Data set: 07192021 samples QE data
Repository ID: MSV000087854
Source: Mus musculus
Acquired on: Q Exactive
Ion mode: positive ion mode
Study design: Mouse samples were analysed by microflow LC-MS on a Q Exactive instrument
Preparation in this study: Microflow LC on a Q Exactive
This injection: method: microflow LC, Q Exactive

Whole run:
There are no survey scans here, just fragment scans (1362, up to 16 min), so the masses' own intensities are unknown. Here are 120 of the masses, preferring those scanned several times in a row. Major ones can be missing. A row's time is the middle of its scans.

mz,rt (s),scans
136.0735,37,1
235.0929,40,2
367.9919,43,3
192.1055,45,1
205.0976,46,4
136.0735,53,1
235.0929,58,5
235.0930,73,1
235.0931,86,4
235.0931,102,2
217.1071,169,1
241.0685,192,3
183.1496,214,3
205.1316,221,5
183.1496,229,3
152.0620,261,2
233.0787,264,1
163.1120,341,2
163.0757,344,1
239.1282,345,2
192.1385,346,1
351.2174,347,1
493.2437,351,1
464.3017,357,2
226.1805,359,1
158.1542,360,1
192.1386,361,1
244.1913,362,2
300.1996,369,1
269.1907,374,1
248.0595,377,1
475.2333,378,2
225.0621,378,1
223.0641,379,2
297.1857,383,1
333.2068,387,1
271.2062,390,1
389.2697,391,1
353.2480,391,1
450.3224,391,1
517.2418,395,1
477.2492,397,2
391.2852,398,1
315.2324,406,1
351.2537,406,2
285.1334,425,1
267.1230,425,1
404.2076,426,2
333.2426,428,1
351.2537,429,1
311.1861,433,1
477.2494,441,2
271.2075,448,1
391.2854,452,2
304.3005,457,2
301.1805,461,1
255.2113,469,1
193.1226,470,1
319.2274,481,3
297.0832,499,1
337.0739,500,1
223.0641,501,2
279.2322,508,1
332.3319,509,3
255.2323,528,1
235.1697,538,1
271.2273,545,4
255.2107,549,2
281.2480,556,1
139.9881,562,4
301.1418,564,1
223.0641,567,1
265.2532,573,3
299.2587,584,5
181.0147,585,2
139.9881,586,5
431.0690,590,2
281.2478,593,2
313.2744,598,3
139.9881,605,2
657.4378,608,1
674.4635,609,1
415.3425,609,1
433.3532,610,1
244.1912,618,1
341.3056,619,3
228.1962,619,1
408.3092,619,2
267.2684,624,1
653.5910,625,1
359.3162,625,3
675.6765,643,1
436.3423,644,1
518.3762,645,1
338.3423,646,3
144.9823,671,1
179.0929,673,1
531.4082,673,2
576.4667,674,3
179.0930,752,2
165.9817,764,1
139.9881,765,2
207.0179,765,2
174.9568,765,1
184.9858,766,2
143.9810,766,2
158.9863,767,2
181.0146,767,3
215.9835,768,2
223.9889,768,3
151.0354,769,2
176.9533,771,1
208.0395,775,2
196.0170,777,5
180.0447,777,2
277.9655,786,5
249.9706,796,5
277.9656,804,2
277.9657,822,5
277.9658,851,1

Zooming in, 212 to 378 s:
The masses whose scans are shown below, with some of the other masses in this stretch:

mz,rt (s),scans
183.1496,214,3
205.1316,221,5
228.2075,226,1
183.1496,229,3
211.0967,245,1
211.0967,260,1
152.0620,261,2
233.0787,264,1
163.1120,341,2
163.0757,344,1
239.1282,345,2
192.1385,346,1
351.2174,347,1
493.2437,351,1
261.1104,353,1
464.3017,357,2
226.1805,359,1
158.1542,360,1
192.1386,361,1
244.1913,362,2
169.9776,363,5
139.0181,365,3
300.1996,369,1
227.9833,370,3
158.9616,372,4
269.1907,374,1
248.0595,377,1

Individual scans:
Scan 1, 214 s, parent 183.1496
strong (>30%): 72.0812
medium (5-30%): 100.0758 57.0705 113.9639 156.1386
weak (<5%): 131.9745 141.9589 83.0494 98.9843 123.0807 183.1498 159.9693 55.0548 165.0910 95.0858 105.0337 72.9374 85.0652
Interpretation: The ion is C10H19N2O+. Confidence 1.00.
Fragment ions: m/z 183.1498 C10H19N2O+ (precursor); m/z 156.1386 C9H18NO+; m/z 100.0758 C5H10NO+; m/z 72.0812 C4H10N+; m/z 57.0705 C4H9+

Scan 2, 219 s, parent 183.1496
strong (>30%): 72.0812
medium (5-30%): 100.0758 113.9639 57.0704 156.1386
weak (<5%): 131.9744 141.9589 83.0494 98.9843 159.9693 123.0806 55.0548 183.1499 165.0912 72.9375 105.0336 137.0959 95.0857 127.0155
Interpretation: The ion is C10H19N2O+. Confidence 1.00.
Fragment ions: m/z 183.1499 C10H19N2O+ (precursor); m/z 156.1386 C9H18NO+; m/z 100.0758 C5H10NO+; m/z 72.0812 C4H10N+; m/z 57.0704 C4H9+

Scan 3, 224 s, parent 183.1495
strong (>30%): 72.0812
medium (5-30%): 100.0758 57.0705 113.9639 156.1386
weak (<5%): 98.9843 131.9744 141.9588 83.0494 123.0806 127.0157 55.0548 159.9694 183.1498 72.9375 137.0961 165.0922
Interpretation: The ion is C10H19N2O+. Confidence 1.00.
Fragment ions: m/z 183.1498 C10H19N2O+ (precursor); m/z 156.1386 C9H18NO+; m/z 100.0758 C5H10NO+; m/z 72.0812 C4H10N+; m/z 57.0705 C4H9+

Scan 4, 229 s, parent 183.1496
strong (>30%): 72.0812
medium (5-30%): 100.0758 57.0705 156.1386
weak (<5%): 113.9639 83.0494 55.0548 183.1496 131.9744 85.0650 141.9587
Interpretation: The ion is C10H19N2O+. Confidence 1.00.
Fragment ions: m/z 183.1496 C10H19N2O+ (precursor); m/z 156.1386 C9H18NO+; m/z 100.0758 C5H10NO+; m/z 72.0812 C4H10N+; m/z 57.0705 C4H9+

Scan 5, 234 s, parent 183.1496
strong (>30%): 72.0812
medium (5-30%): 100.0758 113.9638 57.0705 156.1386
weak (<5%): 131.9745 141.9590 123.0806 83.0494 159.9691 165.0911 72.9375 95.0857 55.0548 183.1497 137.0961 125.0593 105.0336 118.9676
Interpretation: The ion is C10H19N2O+. Confidence 1.00.
Fragment ions: m/z 183.1497 C10H19N2O+ (precursor); m/z 156.1386 C9H18NO+; m/z 100.0758 C5H10NO+; m/z 72.0812 C4H10N+; m/z 57.0705 C4H9+

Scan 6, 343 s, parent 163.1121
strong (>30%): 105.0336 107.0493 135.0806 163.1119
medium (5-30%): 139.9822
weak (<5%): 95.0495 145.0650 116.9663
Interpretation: The ion is C11H15O+. Confidence 1.00.
Fragment ions: m/z 163.1119 C11H15O+ (precursor); m/z 135.0806 C9H11O+; m/z 107.0493 C7H7O+; m/z 105.0336 C7H5O+

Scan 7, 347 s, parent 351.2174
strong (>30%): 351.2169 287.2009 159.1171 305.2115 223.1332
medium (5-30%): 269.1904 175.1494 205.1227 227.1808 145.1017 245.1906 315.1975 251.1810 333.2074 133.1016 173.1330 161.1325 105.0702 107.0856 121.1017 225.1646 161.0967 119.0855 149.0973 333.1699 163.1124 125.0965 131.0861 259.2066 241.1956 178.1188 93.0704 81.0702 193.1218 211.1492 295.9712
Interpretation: The ion is C20H31O5+. Confidence 1.00.
Fragment ions: m/z 351.2169 C20H31O5+ (precursor); m/z 333.2074 C20H29O4+; m/z 305.2115 C19H29O3+; m/z 287.2009 C19H27O2+; m/z 269.1904 C19H25O+; m/z 259.2066 C18H27O+; m/z 245.1906 C17H25O+; m/z 241.1956 C18H25+; m/z 227.1808 C17H23+; m/z 225.1646 C17H21+; m/z 223.1332 C13H19O3+; m/z 205.1227 C13H17O2+; m/z 193.1218 C12H17O2+; m/z 175.1494 C13H19+; m/z 173.1330 C13H17+; m/z 163.1124 C11H15O+; m/z 161.1325 C12H17+; m/z 161.0967 C11H13O+; m/z 159.1171 C12H15+; m/z 149.0973 C10H13O+; m/z 145.1017 C11H13+; m/z 133.1016 C10H13+; m/z 131.0861 C10H11+; m/z 125.0965 C8H13O+; m/z 121.1017 C9H13+; m/z 119.0855 C9H11+; m/z 107.0856 C8H11+; m/z 105.0702 C8H9+; m/z 93.0704 C7H9+; m/z 81.0702 C6H9+

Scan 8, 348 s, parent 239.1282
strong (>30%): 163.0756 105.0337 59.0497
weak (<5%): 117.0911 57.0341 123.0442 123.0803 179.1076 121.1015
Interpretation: Ion C13H19O4+, likely [M+H]+ of C13H18O4; structure open. Confidence 0.98.
Chance of each structure for C13H18O4 [M+H]+: 2-[2-(2-methoxyethoxy)ethoxy]-1-phenylethanone, COCCOCCOCC(=O)c1ccccc1 14%; 1-(2-hydroxypropoxy)propan-2-yl benzoate, CC(O)COCC(C)OC(=O)c1ccccc1 9%; other 77%
Fragment ions: m/z 163.0756 C10H11O2+; m/z 117.0911 C6H13O2+; m/z 105.0337 C7H5O+; m/z 59.0497 C3H7O+

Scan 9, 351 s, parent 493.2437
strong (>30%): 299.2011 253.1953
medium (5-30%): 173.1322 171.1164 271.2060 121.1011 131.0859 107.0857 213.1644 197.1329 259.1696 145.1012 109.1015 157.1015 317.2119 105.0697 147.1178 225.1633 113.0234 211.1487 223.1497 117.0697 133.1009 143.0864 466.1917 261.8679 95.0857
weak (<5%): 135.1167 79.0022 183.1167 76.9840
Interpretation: Ion formula probably C26H37O9+. Confidence 0.70.
Fragment ions: m/z 317.2119 C20H29O3+; m/z 299.2011 C20H27O2+; m/z 271.2060 C19H27O+; m/z 259.1696 C17H23O2+; m/z 253.1953 C19H25+; m/z 225.1633 C17H21+; m/z 213.1644 C16H21+; m/z 211.1487 C16H19+; m/z 197.1329 C15H17+; m/z 183.1167 C14H15+; m/z 173.1322 C13H17+; m/z 171.1164 C13H15+; m/z 157.1015 C12H13+; m/z 147.1178 C11H15+; m/z 145.1012 C11H13+; m/z 143.0864 C11H11+; m/z 135.1167 C10H15+; m/z 133.1009 C10H13+; m/z 131.0859 C10H11+; m/z 121.1011 C9H13+; m/z 117.0697 C9H9+; m/z 113.0234 C5H5O3+; m/z 109.1015 C8H13+; m/z 107.0857 C8H11+; m/z 105.0697 C8H9+; m/z 95.0857 C7H11+

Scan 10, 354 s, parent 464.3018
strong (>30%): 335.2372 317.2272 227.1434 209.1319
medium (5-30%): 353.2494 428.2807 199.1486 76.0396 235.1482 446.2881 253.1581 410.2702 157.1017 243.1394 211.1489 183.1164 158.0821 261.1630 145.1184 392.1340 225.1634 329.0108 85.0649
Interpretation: Ion C26H42NO6+, likely [M+H]+ of C26H41NO6; structure open. Confidence 0.95.
Chance of each structure for C26H41NO6 [M+H]+: 7-oxo-glycodeoxycholate, CC(CCC(=O)NCC(=O)O)C1CCC2C3C(=O)CC4CC(O)CCC4(C)C3CC(O)C12C 50%; other 50%
Fragment ions: m/z 428.2807 C26H38NO4+; m/z 410.2702 C26H36NO3+; m/z 353.2494 C24H33O2+; m/z 335.2372 C24H31O+; m/z 317.2272 C24H29+; m/z 253.1581 C18H21O+; m/z 243.1394 C16H19O2+; m/z 235.1482 C18H19+; m/z 227.1434 C16H19O+; m/z 225.1634 C17H21+; m/z 211.1489 C16H19+; m/z 209.1319 C16H17+; m/z 199.1486 C15H19+; m/z 183.1164 C14H15+; m/z 158.0821 C7H12NO3+; m/z 157.1017 C12H13+; m/z 85.0649 C5H9O+; m/z 76.0396 C2H6NO2+

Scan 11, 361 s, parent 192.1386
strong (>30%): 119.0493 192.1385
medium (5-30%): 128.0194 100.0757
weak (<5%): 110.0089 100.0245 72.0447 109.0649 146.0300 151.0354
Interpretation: The ion is C12H18NO+. Confidence 1.00.
Fragment ions: m/z 192.1385 C12H18NO+ (precursor); m/z 119.0493 C8H7O+; m/z 100.0757 C5H10NO+

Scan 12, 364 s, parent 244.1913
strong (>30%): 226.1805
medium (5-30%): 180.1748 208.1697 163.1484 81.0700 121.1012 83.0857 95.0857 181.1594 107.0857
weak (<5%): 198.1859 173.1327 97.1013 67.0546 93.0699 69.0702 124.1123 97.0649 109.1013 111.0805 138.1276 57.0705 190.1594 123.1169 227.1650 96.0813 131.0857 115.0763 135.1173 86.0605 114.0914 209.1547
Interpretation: Ion C13H26NO3+, likely [M+H]+ of C13H25NO3; structure open. Confidence 0.99.
Chance of each structure for C13H25NO3 [M+H]+: 13-amino-13-oxotridecanoic acid, NC(=O)CCCCCCCCCCCC(=O)O (in silico) 21%; other 79%
Fragment ions: m/z 226.1805 C13H24NO2+; m/z 208.1697 C13H22NO+; m/z 198.1859 C12H24NO+; m/z 181.1594 C12H21O+; m/z 180.1748 C12H22N+; m/z 173.1327 C13H17+; m/z 163.1484 C12H19+; m/z 121.1012 C9H13+; m/z 107.0857 C8H11+; m/z 97.1013 C7H13+; m/z 95.0857 C7H11+; m/z 83.0857 C6H11+; m/z 81.0700 C6H9+

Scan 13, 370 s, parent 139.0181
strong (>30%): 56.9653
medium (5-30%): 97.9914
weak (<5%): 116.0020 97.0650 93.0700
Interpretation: Probably not a sample metabolite as such: calcium adduct ion, CaC4H7N2O+. This scan alone may not settle the call. Confidence 0.90.

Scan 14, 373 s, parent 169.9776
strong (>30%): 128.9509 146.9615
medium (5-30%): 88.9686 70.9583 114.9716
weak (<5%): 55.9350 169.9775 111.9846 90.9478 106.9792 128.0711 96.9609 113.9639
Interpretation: Reads as inorganic or metal-containing ion. Confidence 0.80.

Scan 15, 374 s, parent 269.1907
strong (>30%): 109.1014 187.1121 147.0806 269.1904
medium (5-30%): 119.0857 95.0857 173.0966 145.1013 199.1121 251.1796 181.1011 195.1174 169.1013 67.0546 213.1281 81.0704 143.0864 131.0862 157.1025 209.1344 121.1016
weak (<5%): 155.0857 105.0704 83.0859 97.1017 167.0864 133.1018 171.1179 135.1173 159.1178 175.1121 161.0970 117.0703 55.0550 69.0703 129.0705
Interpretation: The ion is C19H25O+. Confidence 1.00.
Fragment ions: m/z 269.1904 C19H25O+ (precursor); m/z 251.1796 C19H23+; m/z 213.1281 C15H17O+; m/z 199.1121 C14H15O+; m/z 195.1174 C15H15+; m/z 187.1121 C13H15O+; m/z 181.1011 C14H13+; m/z 173.0966 C12H13O+; m/z 171.1179 C13H15+; m/z 169.1013 C13H13+; m/z 167.0864 C13H11+; m/z 155.0857 C12H11+; m/z 147.0806 C10H11O+; m/z 145.1013 C11H13+; m/z 143.0864 C11H11+; m/z 135.1173 C10H15+; m/z 133.1018 C10H13+; m/z 131.0862 C10H11+; m/z 121.1016 C9H13+; m/z 119.0857 C9H11+; m/z 109.1014 C8H13+; m/z 105.0704 C8H9+; m/z 97.1017 C7H13+; m/z 95.0857 C7H11+; m/z 83.0859 C6H11+; m/z 81.0704 C6H9+; m/z 67.0546 C5H7+

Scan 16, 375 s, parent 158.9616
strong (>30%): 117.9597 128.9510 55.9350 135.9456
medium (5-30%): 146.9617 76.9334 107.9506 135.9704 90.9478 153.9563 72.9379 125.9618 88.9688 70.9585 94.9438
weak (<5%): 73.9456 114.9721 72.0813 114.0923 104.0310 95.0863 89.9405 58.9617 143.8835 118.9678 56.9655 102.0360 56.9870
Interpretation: Reads as salt cluster ion. Confidence 0.80.

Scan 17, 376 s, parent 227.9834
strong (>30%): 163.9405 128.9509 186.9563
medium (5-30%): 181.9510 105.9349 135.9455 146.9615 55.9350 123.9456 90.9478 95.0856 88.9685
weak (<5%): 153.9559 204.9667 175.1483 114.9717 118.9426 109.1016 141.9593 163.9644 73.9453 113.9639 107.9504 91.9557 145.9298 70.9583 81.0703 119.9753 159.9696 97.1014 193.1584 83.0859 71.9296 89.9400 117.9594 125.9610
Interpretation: Reads as inorganic or metal-containing ion. Confidence 0.80.

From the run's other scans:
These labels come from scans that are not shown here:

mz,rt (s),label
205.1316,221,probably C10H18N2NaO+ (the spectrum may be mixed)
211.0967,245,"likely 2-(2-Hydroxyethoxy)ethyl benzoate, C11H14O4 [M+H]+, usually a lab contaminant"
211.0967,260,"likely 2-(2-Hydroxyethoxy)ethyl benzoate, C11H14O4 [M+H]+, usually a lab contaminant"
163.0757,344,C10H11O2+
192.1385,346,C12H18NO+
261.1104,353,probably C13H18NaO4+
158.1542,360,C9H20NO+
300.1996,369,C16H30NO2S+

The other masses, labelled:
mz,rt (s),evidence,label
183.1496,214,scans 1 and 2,C10H19N2O+
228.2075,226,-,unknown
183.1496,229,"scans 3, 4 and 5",C10H19N2O+
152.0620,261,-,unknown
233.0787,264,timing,"probably [M+Na]+ of the molecule that gives 211.0967 (likely 2-(2-Hydroxyethoxy)ethyl benzoate), usually a lab contaminant"
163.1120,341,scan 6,C11H15O+
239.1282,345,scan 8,probably C13H18O4 [M+H]+
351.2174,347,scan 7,C20H31O5+
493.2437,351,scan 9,tentatively C26H37O9+
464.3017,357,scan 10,probably C26H41NO6 [M+H]+
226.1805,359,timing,probably [M+H-H2O]+ of the molecule that gives 244.1913 (C13H25NO3)
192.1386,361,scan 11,C12H18NO+
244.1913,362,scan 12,probably C13H25NO3 [M+H]+
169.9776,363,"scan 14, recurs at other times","probably an inorganic or metal-containing ion (perhaps background, or a peak's tail)"
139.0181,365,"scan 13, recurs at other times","probably a calcium adduct ion (perhaps background, or a peak's tail)"
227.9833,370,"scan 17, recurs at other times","probably an inorganic or metal-containing ion (perhaps background, or a peak's tail)"
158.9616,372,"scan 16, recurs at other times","probably a salt cluster ion (perhaps background, or a peak's tail)"
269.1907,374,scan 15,C19H25O+
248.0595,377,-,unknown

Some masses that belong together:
- At 260 s, 2 masses probably come from one molecule, likely 2-(2-Hydroxyethoxy)ethyl benzoate (C11H14O4), usually a lab contaminant: 211.0967 [M+H]+ and 233.0787 [M+Na]+.
- At 362 s, 2 masses probably come from one molecule, C13H25NO3: 244.1913 [M+H]+ and 226.1805 [M+H-H2O]+.